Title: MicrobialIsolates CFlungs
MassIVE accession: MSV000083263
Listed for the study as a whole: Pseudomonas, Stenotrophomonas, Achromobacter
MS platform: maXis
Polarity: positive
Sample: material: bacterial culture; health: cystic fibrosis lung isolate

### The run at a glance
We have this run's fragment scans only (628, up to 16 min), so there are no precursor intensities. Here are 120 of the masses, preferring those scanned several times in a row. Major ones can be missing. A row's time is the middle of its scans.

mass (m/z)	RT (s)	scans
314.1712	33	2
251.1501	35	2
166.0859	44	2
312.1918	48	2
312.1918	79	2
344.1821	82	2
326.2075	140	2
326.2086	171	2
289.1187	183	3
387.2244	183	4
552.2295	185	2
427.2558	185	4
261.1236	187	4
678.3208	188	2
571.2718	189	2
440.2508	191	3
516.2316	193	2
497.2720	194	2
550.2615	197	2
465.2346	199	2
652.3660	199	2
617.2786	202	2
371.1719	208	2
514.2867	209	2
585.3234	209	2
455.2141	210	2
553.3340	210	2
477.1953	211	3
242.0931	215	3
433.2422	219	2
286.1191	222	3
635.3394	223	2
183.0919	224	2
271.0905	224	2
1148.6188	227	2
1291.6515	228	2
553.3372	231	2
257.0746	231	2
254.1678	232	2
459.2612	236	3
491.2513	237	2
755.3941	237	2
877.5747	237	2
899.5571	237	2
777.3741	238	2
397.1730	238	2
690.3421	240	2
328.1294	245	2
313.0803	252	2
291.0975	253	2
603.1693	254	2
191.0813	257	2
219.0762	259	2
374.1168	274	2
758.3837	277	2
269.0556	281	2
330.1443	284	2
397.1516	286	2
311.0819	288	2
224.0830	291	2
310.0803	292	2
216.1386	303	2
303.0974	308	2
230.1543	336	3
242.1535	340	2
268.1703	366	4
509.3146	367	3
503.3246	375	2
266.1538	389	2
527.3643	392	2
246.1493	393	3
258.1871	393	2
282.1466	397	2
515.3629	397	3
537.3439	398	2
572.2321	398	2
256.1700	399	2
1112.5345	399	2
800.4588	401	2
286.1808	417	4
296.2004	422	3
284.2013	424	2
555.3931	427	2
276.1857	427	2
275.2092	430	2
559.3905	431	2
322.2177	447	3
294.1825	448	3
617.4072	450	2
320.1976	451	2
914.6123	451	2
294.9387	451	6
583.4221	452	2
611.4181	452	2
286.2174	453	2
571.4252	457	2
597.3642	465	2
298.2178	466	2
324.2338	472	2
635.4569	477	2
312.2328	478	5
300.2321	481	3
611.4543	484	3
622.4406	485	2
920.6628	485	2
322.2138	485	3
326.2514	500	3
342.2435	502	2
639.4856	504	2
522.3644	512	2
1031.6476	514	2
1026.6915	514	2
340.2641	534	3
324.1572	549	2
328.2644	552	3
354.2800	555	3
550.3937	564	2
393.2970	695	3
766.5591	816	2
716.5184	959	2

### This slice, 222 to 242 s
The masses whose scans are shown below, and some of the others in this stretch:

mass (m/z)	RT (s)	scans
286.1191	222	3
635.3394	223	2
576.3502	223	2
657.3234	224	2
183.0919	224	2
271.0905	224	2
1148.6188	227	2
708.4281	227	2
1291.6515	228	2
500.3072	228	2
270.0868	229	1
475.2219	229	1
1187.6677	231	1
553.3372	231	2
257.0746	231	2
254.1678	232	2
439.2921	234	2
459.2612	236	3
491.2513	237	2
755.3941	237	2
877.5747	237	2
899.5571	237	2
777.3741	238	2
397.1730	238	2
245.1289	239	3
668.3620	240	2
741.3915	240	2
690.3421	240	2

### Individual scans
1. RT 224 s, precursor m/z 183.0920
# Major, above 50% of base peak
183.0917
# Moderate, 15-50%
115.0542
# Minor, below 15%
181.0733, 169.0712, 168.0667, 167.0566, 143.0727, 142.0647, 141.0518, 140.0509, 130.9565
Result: C12H10N2, seen as [M+H]+; assigned to Harman, Cc1nccc2c1[nH]c1ccccc12. Class: Harmala alkaloids.
Structure candidates for C12H10N2 [M+H]+, most likely first:
Harman, Cc1nccc2c1[nH]c1ccccc12, p=0.91
not listed, p=0.09

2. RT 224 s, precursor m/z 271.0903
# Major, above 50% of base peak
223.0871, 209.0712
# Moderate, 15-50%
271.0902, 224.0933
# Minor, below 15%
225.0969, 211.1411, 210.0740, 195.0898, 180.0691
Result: Tentative composition C15H15N2OS+.

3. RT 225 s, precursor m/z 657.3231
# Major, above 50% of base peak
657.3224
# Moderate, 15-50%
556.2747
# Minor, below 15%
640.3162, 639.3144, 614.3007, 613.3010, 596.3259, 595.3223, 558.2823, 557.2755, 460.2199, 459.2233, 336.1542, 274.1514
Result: Fragment formulas: 639.3144 C30H44N6NaO8+, 595.3223 C29H44N6NaO6+. C30H46N6NaO9+; most likely C30H46N6O9 as [M+Na]+. No structure assigned. Class: Polypeptides.
Structure candidates for C30H46N6O9 [M+Na]+, most likely first:
CC(C)CC(NC(=O)C1CCCN1C(=O)C1CCC(=O)N1)C(=O)N1CCCC1C(=O)N1CCCC1C(=O)NC(C(=O)O)C(C)O (in silico), p=0.13
CCC(C)C(NC(=O)C1CCCN1C(=O)C1CCC(=O)N1)C(=O)N1CCCC1C(=O)N1CCCC1C(=O)NC(C(=O)O)C(C)O (in silico), p=0.07
not listed, p=0.80

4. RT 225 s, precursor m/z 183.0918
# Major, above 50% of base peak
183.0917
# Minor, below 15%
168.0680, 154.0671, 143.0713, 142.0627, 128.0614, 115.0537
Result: Ion formula C12H11N2+; adduct and structure open. Class: Harmala alkaloids.

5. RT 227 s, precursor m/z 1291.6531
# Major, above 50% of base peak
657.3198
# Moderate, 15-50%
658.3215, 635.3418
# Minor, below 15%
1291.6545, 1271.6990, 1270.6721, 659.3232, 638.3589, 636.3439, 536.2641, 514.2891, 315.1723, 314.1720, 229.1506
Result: Appears at about the same time as scan 3, and the two masses fit one molecule, C30H46N6O9, as [M+Na]+ there and [2M+Na]+ here. The ion is then C60H92N12NaO18+.

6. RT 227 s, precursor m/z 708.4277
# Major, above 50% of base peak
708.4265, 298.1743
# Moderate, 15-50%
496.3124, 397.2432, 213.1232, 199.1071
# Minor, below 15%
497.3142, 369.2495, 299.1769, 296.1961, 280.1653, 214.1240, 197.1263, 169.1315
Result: Fragments: 496.3124 C24H42N5O6+, 296.1961 C15H26N3O3+, 280.1653 C14H22N3O3+, 213.1232 C10H17N2O3+, 199.1071 C9H15N2O3+. [M+H]+ of C34H57N7O9; probably CC(C)C(NC(=O)C(NC(=O)C1CCCN1C(=O)C(N)C(C)O)C(C)C)C(=O)NC(C(=O)N1CCCC1C(=O)N1CCCC1C(=O)O)C(C)C or a near isomer. Class: Polypeptides.

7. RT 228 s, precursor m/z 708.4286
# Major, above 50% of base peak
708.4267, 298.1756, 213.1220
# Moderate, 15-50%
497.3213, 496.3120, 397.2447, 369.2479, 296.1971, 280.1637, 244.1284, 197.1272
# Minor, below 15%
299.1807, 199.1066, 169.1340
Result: Peaks explained: 296.1971 C15H26N3O3+, 199.1066 C9H15N2O3+, 169.1340 C9H17N2O+. [M+H]+ of C34H57N7O9; probably CC(C)C(NC(=O)C(NC(=O)C1CCCN1C(=O)C(N)C(C)O)C(C)C)C(=O)NC(C(=O)N1CCCC1C(=O)N1CCCC1C(=O)O)C(C)C or a near isomer. Class: Polypeptides.

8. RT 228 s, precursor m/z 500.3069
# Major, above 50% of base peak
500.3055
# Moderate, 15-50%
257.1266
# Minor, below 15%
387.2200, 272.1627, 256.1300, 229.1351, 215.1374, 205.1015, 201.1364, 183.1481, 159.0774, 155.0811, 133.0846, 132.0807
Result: Small ions: 132.0807 C9H10N+. No formula scored well. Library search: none.

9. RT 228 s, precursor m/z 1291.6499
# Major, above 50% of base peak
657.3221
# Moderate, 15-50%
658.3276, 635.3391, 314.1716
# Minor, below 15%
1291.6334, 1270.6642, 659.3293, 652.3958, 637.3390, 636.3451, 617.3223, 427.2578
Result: Comes out with scan 3, and the two masses fit one molecule, C30H46N6O9, as [M+Na]+ there and [2M+Na]+ here. The ion is then C60H92N12NaO18+.

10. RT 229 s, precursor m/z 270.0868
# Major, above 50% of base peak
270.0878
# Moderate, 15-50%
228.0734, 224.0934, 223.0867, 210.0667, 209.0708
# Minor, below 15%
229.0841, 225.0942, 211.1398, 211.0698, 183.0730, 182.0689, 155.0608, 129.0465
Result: Tentative formulas, best first: C14H12N3O3+, score 0.22. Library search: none.

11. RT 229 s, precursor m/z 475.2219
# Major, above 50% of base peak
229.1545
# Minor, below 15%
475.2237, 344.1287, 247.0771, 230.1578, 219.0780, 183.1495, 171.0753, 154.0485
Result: C20H35N4O7S+; most likely C20H34N4O7S as [M+H]+. No structure assigned.
Structure candidates for C20H34N4O7S [M+H]+, most likely first:
CCC(C)C(NC(=O)C1CCCN1C(=O)C(CCSC)NC(=O)C(N)CC(=O)O)C(=O)O (in silico), p=0.12
CSCCC(NC(=O)C(N)CC(=O)O)C(=O)N1CCCC1C(=O)NC(CC(C)C)C(=O)O (in silico), p=0.04
not listed, p=0.84

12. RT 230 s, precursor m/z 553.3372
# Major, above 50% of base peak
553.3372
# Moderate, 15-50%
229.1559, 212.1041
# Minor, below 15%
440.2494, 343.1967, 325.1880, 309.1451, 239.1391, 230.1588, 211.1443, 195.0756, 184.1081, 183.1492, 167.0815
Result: Assigned ions: 309.1451 C15H21N2O5+, 229.1559 C11H21N2O3+, 184.1081 C8H14N3O2+. C26H45N6O7+; most likely C26H44N6O7 as [M+H]+. No structure assigned.

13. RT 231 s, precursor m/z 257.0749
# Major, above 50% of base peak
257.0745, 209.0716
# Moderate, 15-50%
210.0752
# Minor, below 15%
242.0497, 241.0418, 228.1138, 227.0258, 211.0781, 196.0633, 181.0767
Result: C14H13N2OS+; most likely C14H12N2OS as [M+H]+. No structure assigned.

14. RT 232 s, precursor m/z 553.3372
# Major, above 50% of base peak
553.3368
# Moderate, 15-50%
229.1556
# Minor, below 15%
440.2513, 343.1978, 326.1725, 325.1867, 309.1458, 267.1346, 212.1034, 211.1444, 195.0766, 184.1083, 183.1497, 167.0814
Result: Fragment formulas: 325.1867 C15H25N4O4+, 309.1458 C15H21N2O5+, 229.1556 C11H21N2O3+, 212.1034 C9H14N3O3+. C26H45N6O7+; most likely C26H44N6O7 as [M+H]+. No structure assigned.

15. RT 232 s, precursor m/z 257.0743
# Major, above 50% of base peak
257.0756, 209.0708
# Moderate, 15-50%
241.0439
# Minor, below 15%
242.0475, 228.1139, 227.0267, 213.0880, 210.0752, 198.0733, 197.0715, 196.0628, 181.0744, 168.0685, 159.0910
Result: C14H13N2OS+; most likely C14H12N2OS as [M+H]+. No structure assigned.

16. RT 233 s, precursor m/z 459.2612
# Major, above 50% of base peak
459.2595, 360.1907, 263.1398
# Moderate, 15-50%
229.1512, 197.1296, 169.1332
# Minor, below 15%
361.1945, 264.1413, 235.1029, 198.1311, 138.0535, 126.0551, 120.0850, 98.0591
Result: C24H35N4O5+; most likely C24H34N4O5 as [M+H]+. No structure assigned.
Structure candidates for C24H34N4O5 [M+H]+, most likely first:
CC(C)C(N)C(=O)N1CCCC1C(=O)N1CCCC1C(=O)NC(Cc1ccccc1)C(=O)O (in silico), p=0.23
not listed, p=0.77

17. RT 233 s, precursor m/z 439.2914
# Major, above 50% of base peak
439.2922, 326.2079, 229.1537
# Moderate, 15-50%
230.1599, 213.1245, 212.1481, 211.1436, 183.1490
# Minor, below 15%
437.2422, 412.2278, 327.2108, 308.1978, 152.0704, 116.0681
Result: C22H39N4O5+; most likely C22H38N4O5 as [M+H]+. No structure assigned. Class: Polypeptides.
Structure candidates for C22H38N4O5 [M+H]+, most likely first:
CC(C)CC(N)C(=O)N1CCCC1C(=O)N1CCCC1C(=O)NC(CC(C)C)C(=O)O, p=0.09
CCC(C)C(N)C(=O)N1CCCC1C(=O)N1CCCC1C(=O)NC(CC(C)C)C(=O)O (in silico), p=0.07
CCC(C)C(NC(=O)C1CCCN1C(=O)C1CCCN1C(=O)C(N)CC(C)C)C(=O)O (in silico), p=0.04
CCC(C)C(N)C(=O)N1CCCC1C(=O)N1CCCC1C(=O)NC(C(=O)O)C(C)CC (in silico), p=0.04
not listed, p=0.76

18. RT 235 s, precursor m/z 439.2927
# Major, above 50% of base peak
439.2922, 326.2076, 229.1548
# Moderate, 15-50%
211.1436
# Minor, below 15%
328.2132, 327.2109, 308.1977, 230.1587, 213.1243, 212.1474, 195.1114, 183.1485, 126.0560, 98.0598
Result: C22H39N4O5+; most likely C22H38N4O5 as [M+H]+. No structure assigned. Class: Polypeptides.
Structure candidates for C22H38N4O5 [M+H]+, most likely first:
CC(C)CC(N)C(=O)N1CCCC1C(=O)N1CCCC1C(=O)NC(CC(C)C)C(=O)O, p=0.09
CCC(C)C(N)C(=O)N1CCCC1C(=O)N1CCCC1C(=O)NC(CC(C)C)C(=O)O (in silico), p=0.07
CCC(C)C(NC(=O)C1CCCN1C(=O)C1CCCN1C(=O)C(N)CC(C)C)C(=O)O (in silico), p=0.04
CCC(C)C(N)C(=O)N1CCCC1C(=O)N1CCCC1C(=O)NC(C(=O)O)C(C)CC (in silico), p=0.04
not listed, p=0.76

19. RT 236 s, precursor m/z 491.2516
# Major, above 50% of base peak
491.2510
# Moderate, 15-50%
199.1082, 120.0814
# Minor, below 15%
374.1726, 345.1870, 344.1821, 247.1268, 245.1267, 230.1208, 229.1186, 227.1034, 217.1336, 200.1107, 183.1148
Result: Fragment formulas: 229.1186 C10H17N2O4+, 199.1082 C9H15N2O3+, 120.0814 C8H10N+. C24H35N4O7+; most likely C24H34N4O7 as [M+H]+. No structure assigned. Class: Polypeptides.
Structure candidates for C24H34N4O7 [M+H]+, most likely first:
CC(C)C(NC(=O)C(CCC(=O)O)NC(=O)C1CCCN1C(=O)C(N)Cc1ccccc1)C(=O)O (in silico), p=0.23
not listed, p=0.77

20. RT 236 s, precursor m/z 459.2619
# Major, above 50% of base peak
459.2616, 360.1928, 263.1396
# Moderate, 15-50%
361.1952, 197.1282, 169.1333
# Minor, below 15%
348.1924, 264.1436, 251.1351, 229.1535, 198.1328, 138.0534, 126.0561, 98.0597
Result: C24H35N4O5+; most likely C24H34N4O5 as [M+H]+. No structure assigned. A better scan would help confirm this.
Structure candidates for C24H34N4O5 [M+H]+, most likely first:
CC(C)C(N)C(=O)N1CCCC1C(=O)N1CCCC1C(=O)NC(Cc1ccccc1)C(=O)O (in silico), p=0.21
not listed, p=0.79

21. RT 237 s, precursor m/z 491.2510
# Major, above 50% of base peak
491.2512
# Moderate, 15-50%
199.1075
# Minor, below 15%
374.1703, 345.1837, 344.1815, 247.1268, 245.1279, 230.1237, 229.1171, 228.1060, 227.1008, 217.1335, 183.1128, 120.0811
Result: C24H35N4O7+; most likely C24H34N4O7 as [M+H]+. No structure assigned. Class: Polypeptides.
Structure candidates for C24H34N4O7 [M+H]+, most likely first:
CC(C)C(NC(=O)C(CCC(=O)O)NC(=O)C1CCCN1C(=O)C(N)Cc1ccccc1)C(=O)O (in silico), p=0.23
not listed, p=0.77

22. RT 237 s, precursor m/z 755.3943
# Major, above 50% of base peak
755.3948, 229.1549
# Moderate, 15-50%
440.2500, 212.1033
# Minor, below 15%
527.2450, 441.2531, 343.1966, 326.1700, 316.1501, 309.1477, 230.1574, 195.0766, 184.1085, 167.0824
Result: Peaks explained: 229.1549 C11H21N2O3+, 212.1033 C9H14N3O3+, 184.1085 C8H14N3O2+, 167.0824 C8H11N2O2+. C33H55N8O12+; most likely C33H54N8O12 as [M+H]+. No structure assigned.

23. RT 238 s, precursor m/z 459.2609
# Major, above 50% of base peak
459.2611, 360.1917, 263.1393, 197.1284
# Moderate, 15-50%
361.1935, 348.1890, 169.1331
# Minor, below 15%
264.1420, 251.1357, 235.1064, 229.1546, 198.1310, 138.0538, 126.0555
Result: C24H35N4O5+; most likely C24H34N4O5 as [M+H]+. No structure assigned. Class: Polypeptides.
Structure candidates for C24H34N4O5 [M+H]+, most likely first:
CC(C)C(N)C(=O)N1CCCC1C(=O)N1CCCC1C(=O)NC(Cc1ccccc1)C(=O)O (in silico), p=0.23
not listed, p=0.77

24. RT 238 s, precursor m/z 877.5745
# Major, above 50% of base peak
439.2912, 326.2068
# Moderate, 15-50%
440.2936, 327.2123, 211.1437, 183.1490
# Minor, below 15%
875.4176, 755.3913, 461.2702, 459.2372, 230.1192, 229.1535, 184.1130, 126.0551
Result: Elutes with scan 17, and the two masses fit one molecule, C22H38N4O5, as [M+H]+ there and [2M+H]+ here. So this ion is probably C44H77N8O10+.

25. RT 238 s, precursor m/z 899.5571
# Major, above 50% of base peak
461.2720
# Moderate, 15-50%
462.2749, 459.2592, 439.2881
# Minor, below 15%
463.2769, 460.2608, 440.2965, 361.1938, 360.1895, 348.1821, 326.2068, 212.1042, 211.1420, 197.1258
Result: Comes out with scan 17, and the two masses fit one molecule, C22H38N4O5, as [M+H]+ there and [2M+Na]+ here. The ion is then C44H76N8NaO10+.

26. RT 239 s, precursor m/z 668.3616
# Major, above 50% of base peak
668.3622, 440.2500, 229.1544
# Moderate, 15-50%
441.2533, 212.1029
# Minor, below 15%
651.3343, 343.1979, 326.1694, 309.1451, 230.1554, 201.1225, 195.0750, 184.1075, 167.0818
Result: Fragments: 229.1544 C11H21N2O3+, 212.1029 C9H14N3O3+. C30H50N7O10+; most likely C30H49N7O10 as [M+H]+. No structure assigned.

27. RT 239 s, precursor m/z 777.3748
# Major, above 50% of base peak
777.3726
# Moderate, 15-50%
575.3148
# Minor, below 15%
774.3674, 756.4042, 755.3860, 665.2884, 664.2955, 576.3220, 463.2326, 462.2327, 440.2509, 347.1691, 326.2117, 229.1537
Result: Appears at about the same time as scan 22, and the two masses fit one molecule, C33H54N8O12, as [M+H]+ there and [M+Na]+ here. That would make the ion C33H54N8NaO12+.

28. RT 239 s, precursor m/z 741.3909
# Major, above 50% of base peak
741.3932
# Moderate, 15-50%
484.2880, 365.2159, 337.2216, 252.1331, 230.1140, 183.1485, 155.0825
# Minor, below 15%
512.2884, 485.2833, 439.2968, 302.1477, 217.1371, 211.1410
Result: C36H53N8O9+; most likely C36H52N8O9 as [M+H]+. No structure assigned.
Structure candidates for C36H52N8O9 [M+H]+, most likely first:
CCC(C)C(NC(=O)C1CCCN1C(=O)CNC(=O)C1CCCN1C(=O)C(N)Cc1ccccc1)C(=O)N1CCCC1C(=O)NC(CC(N)=O)C(=O)O, p=0.47
not listed, p=0.53

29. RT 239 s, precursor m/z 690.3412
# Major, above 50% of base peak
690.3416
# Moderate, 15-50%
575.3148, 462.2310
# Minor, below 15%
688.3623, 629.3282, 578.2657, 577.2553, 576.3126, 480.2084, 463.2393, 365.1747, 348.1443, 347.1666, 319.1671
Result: Comes out with scan 26, and together they fit one molecule, C30H49N7O10, as [M+H]+ there and [M+Na]+ here. That would make the ion C30H49N7NaO10+.

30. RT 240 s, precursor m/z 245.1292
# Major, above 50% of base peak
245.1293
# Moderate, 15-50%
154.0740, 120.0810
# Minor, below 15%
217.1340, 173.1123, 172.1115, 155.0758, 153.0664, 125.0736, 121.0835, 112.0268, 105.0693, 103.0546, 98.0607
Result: Ion formula C14H17N2O2+; adduct and structure open. Possibly formed in the source.

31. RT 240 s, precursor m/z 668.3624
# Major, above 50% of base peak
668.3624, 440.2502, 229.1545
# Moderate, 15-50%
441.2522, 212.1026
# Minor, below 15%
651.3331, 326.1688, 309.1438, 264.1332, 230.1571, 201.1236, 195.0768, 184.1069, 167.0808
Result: C30H50N7O10+; most likely C30H49N7O10 as [M+H]+. No structure assigned. Class: Peptidomimetics.

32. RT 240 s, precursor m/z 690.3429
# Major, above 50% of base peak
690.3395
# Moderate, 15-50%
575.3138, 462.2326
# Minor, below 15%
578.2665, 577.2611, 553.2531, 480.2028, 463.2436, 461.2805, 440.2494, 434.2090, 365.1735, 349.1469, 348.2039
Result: Comes out with scan 26, and the two masses fit one molecule, C30H49N7O10, as [M+H]+ there and [M+Na]+ here. The ion is then C30H49N7NaO10+.

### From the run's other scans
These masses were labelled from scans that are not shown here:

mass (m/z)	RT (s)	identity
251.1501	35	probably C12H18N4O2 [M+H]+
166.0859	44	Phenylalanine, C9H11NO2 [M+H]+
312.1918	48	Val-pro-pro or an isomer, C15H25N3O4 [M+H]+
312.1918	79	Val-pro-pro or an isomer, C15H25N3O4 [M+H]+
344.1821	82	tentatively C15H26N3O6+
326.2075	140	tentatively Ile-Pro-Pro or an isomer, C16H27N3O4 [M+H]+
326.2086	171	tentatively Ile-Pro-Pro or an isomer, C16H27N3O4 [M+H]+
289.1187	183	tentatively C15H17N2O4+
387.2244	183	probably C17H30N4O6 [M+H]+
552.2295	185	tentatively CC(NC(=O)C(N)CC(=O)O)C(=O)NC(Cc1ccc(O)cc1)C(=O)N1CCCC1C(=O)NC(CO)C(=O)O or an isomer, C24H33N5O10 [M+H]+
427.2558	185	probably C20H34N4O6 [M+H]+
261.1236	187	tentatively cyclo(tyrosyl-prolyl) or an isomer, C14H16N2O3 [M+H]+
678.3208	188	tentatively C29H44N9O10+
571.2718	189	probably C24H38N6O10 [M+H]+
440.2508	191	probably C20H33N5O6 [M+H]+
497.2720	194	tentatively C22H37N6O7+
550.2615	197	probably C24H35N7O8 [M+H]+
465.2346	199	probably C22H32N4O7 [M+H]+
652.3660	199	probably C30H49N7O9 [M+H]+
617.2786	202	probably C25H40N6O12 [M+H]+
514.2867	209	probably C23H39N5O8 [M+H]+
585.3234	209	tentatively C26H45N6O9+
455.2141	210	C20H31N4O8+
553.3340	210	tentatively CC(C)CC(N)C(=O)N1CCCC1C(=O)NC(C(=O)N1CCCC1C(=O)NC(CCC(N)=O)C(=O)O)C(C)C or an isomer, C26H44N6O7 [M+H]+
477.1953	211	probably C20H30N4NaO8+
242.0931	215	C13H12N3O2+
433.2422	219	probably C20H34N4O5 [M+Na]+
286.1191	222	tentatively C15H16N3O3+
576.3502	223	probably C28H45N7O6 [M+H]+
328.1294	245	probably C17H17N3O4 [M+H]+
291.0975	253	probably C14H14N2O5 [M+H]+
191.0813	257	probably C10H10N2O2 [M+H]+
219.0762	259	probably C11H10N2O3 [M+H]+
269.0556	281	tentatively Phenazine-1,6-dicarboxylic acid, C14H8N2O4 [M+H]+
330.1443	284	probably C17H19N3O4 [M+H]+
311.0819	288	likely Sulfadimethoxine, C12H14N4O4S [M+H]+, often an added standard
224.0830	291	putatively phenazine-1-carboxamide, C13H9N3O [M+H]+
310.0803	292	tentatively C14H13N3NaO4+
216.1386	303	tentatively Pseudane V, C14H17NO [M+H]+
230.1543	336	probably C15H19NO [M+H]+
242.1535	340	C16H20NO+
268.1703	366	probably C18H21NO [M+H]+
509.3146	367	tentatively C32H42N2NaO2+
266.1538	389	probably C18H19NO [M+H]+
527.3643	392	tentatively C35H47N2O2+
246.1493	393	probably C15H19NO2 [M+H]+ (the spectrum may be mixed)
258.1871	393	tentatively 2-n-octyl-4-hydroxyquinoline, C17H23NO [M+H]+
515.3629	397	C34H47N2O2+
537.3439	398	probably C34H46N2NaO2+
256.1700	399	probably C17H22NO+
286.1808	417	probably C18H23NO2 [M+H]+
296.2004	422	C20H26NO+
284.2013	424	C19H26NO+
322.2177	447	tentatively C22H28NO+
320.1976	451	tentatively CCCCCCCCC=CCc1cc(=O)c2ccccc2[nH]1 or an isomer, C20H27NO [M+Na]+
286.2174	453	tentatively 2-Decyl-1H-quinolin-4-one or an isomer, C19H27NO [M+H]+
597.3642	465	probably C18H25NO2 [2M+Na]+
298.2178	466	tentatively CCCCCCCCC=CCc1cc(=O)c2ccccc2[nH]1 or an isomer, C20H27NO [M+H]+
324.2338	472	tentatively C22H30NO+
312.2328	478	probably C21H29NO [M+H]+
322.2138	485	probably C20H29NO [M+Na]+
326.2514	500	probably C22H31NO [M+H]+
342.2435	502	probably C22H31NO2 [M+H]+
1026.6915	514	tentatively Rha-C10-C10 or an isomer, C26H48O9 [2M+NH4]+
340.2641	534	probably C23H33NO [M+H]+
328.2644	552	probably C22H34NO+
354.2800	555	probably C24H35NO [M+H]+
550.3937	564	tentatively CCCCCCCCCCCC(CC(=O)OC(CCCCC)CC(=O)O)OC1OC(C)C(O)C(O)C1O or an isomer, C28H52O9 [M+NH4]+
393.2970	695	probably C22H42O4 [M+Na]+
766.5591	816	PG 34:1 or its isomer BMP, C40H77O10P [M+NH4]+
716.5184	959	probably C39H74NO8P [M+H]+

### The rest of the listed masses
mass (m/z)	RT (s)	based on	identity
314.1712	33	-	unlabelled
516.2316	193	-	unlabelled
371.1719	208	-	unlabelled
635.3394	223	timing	probably [M+H]+ of the molecule that gives 657.3234 (C30H46N6O9)
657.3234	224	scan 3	probably C30H46N6O9 [M+Na]+
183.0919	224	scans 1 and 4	Harman, C12H10N2 [M+H]+
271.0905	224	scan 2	tentatively C15H15N2OS+
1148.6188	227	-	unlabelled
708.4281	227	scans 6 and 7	likely CC(C)C(NC(=O)C(NC(=O)C1CCCN1C(=O)C(N)C(C)O)C(C)C)C(=O)NC(C(=O)N1CCCC1C(=O)N1CCCC1C(=O)O)C(C)C or an isomer, C34H57N7O9 [M+H]+
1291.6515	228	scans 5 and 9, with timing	probably [2M+Na]+ of the molecule that gives 657.3234 (C30H46N6O9)
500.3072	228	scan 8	unlabelled
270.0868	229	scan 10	unlabelled
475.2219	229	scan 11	probably C20H34N4O7S [M+H]+
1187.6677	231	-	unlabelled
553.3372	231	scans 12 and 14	probably C26H44N6O7 [M+H]+
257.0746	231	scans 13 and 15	probably C14H12N2OS [M+H]+
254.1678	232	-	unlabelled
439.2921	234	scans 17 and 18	probably C22H38N4O5 [M+H]+
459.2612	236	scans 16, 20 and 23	probably C24H34N4O5 [M+H]+
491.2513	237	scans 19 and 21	probably C24H34N4O7 [M+H]+
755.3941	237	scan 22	probably C33H54N8O12 [M+H]+
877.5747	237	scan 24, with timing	probably [2M+H]+ of the molecule that gives 439.2921 (C22H38N4O5)
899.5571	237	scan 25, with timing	probably [2M+Na]+ of the molecule that gives 439.2921 (C22H38N4O5)
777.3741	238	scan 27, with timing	probably [M+Na]+ of the molecule that gives 755.3941 (C33H54N8O12)
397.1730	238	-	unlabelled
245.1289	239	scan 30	C14H17N2O2+
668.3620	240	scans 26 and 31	probably C30H49N7O10 [M+H]+
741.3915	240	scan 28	probably C36H52N8O9 [M+H]+
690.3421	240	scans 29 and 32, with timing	probably [M+Na]+ of the molecule that gives 668.3620 (C30H49N7O10)
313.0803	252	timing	probably [M+Na]+ of the molecule that gives 291.0975 (C14H14N2O5)
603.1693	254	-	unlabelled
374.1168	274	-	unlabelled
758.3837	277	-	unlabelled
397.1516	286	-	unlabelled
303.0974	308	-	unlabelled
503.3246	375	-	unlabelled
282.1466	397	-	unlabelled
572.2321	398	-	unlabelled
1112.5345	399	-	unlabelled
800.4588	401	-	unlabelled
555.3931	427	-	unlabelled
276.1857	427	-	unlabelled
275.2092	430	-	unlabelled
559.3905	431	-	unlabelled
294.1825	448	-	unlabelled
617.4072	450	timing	probably [2M+Na]+ of the molecule that gives 320.1976 (tentatively CCCCCCCCC=CCc1cc(=O)c2ccccc2[nH]1 or an isomer)
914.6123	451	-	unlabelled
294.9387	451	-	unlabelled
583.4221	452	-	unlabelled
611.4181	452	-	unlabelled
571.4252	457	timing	probably [2M+H]+ of the molecule that gives 286.2174 (tentatively 2-Decyl-1H-quinolin-4-one or an isomer)
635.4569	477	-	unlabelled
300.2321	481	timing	probably [M+H]+ of the molecule that gives 322.2138 (C20H29NO)
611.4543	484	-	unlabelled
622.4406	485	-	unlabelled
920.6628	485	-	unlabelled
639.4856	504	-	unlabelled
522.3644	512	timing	probably [M+NH4]+ of the molecule that gives 1026.6915 (tentatively Rha-C10-C10 or an isomer)
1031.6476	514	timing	probably [2M+Na]+ of the molecule that gives 1026.6915 (tentatively Rha-C10-C10 or an isomer)
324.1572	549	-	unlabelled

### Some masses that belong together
- At 224 s, 3 masses probably come from one molecule, C30H46N6O9: 657.3234 [M+Na]+, 635.3394 [M+H]+ and 1291.6515 [2M+Na]+.
- At 234 s, 3 masses probably come from one molecule, C22H38N4O5: 439.2921 [M+H]+, 877.5747 [2M+H]+ and 899.5571 [2M+Na]+.
- At 237 s, 2 masses probably come from one molecule, C33H54N8O12: 755.3941 [M+H]+ and 777.3741 [M+Na]+.
- At 240 s, 2 masses probably come from one molecule, C30H49N7O10: 668.3620 [M+H]+ and 690.3421 [M+Na]+.
- At 253 s, 2 masses probably come from one molecule, C14H14N2O5: 291.0975 [M+H]+ and 313.0803 [M+Na]+.
- At 451 s, 2 masses probably come from one molecule, tentatively CCCCCCCCC=CCc1cc(=O)c2ccccc2[nH]1 or an isomer (C20H27NO): 320.1976 [M+Na]+ and 617.4072 [2M+Na]+.
- At 453 s, 2 masses probably come from one molecule, tentatively 2-Decyl-1H-quinolin-4-one or an isomer (C19H27NO): 286.2174 [M+H]+ and 571.4252 [2M+H]+.
- At 485 s, 2 masses probably come from one molecule, C20H29NO: 322.2138 [M+Na]+ and 300.2321 [M+H]+.
- At 514 s, 3 masses probably come from one molecule, tentatively Rha-C10-C10 or an isomer (C26H48O9): 1026.6915 [2M+NH4]+, 522.3644 [M+NH4]+ and 1031.6476 [2M+Na]+.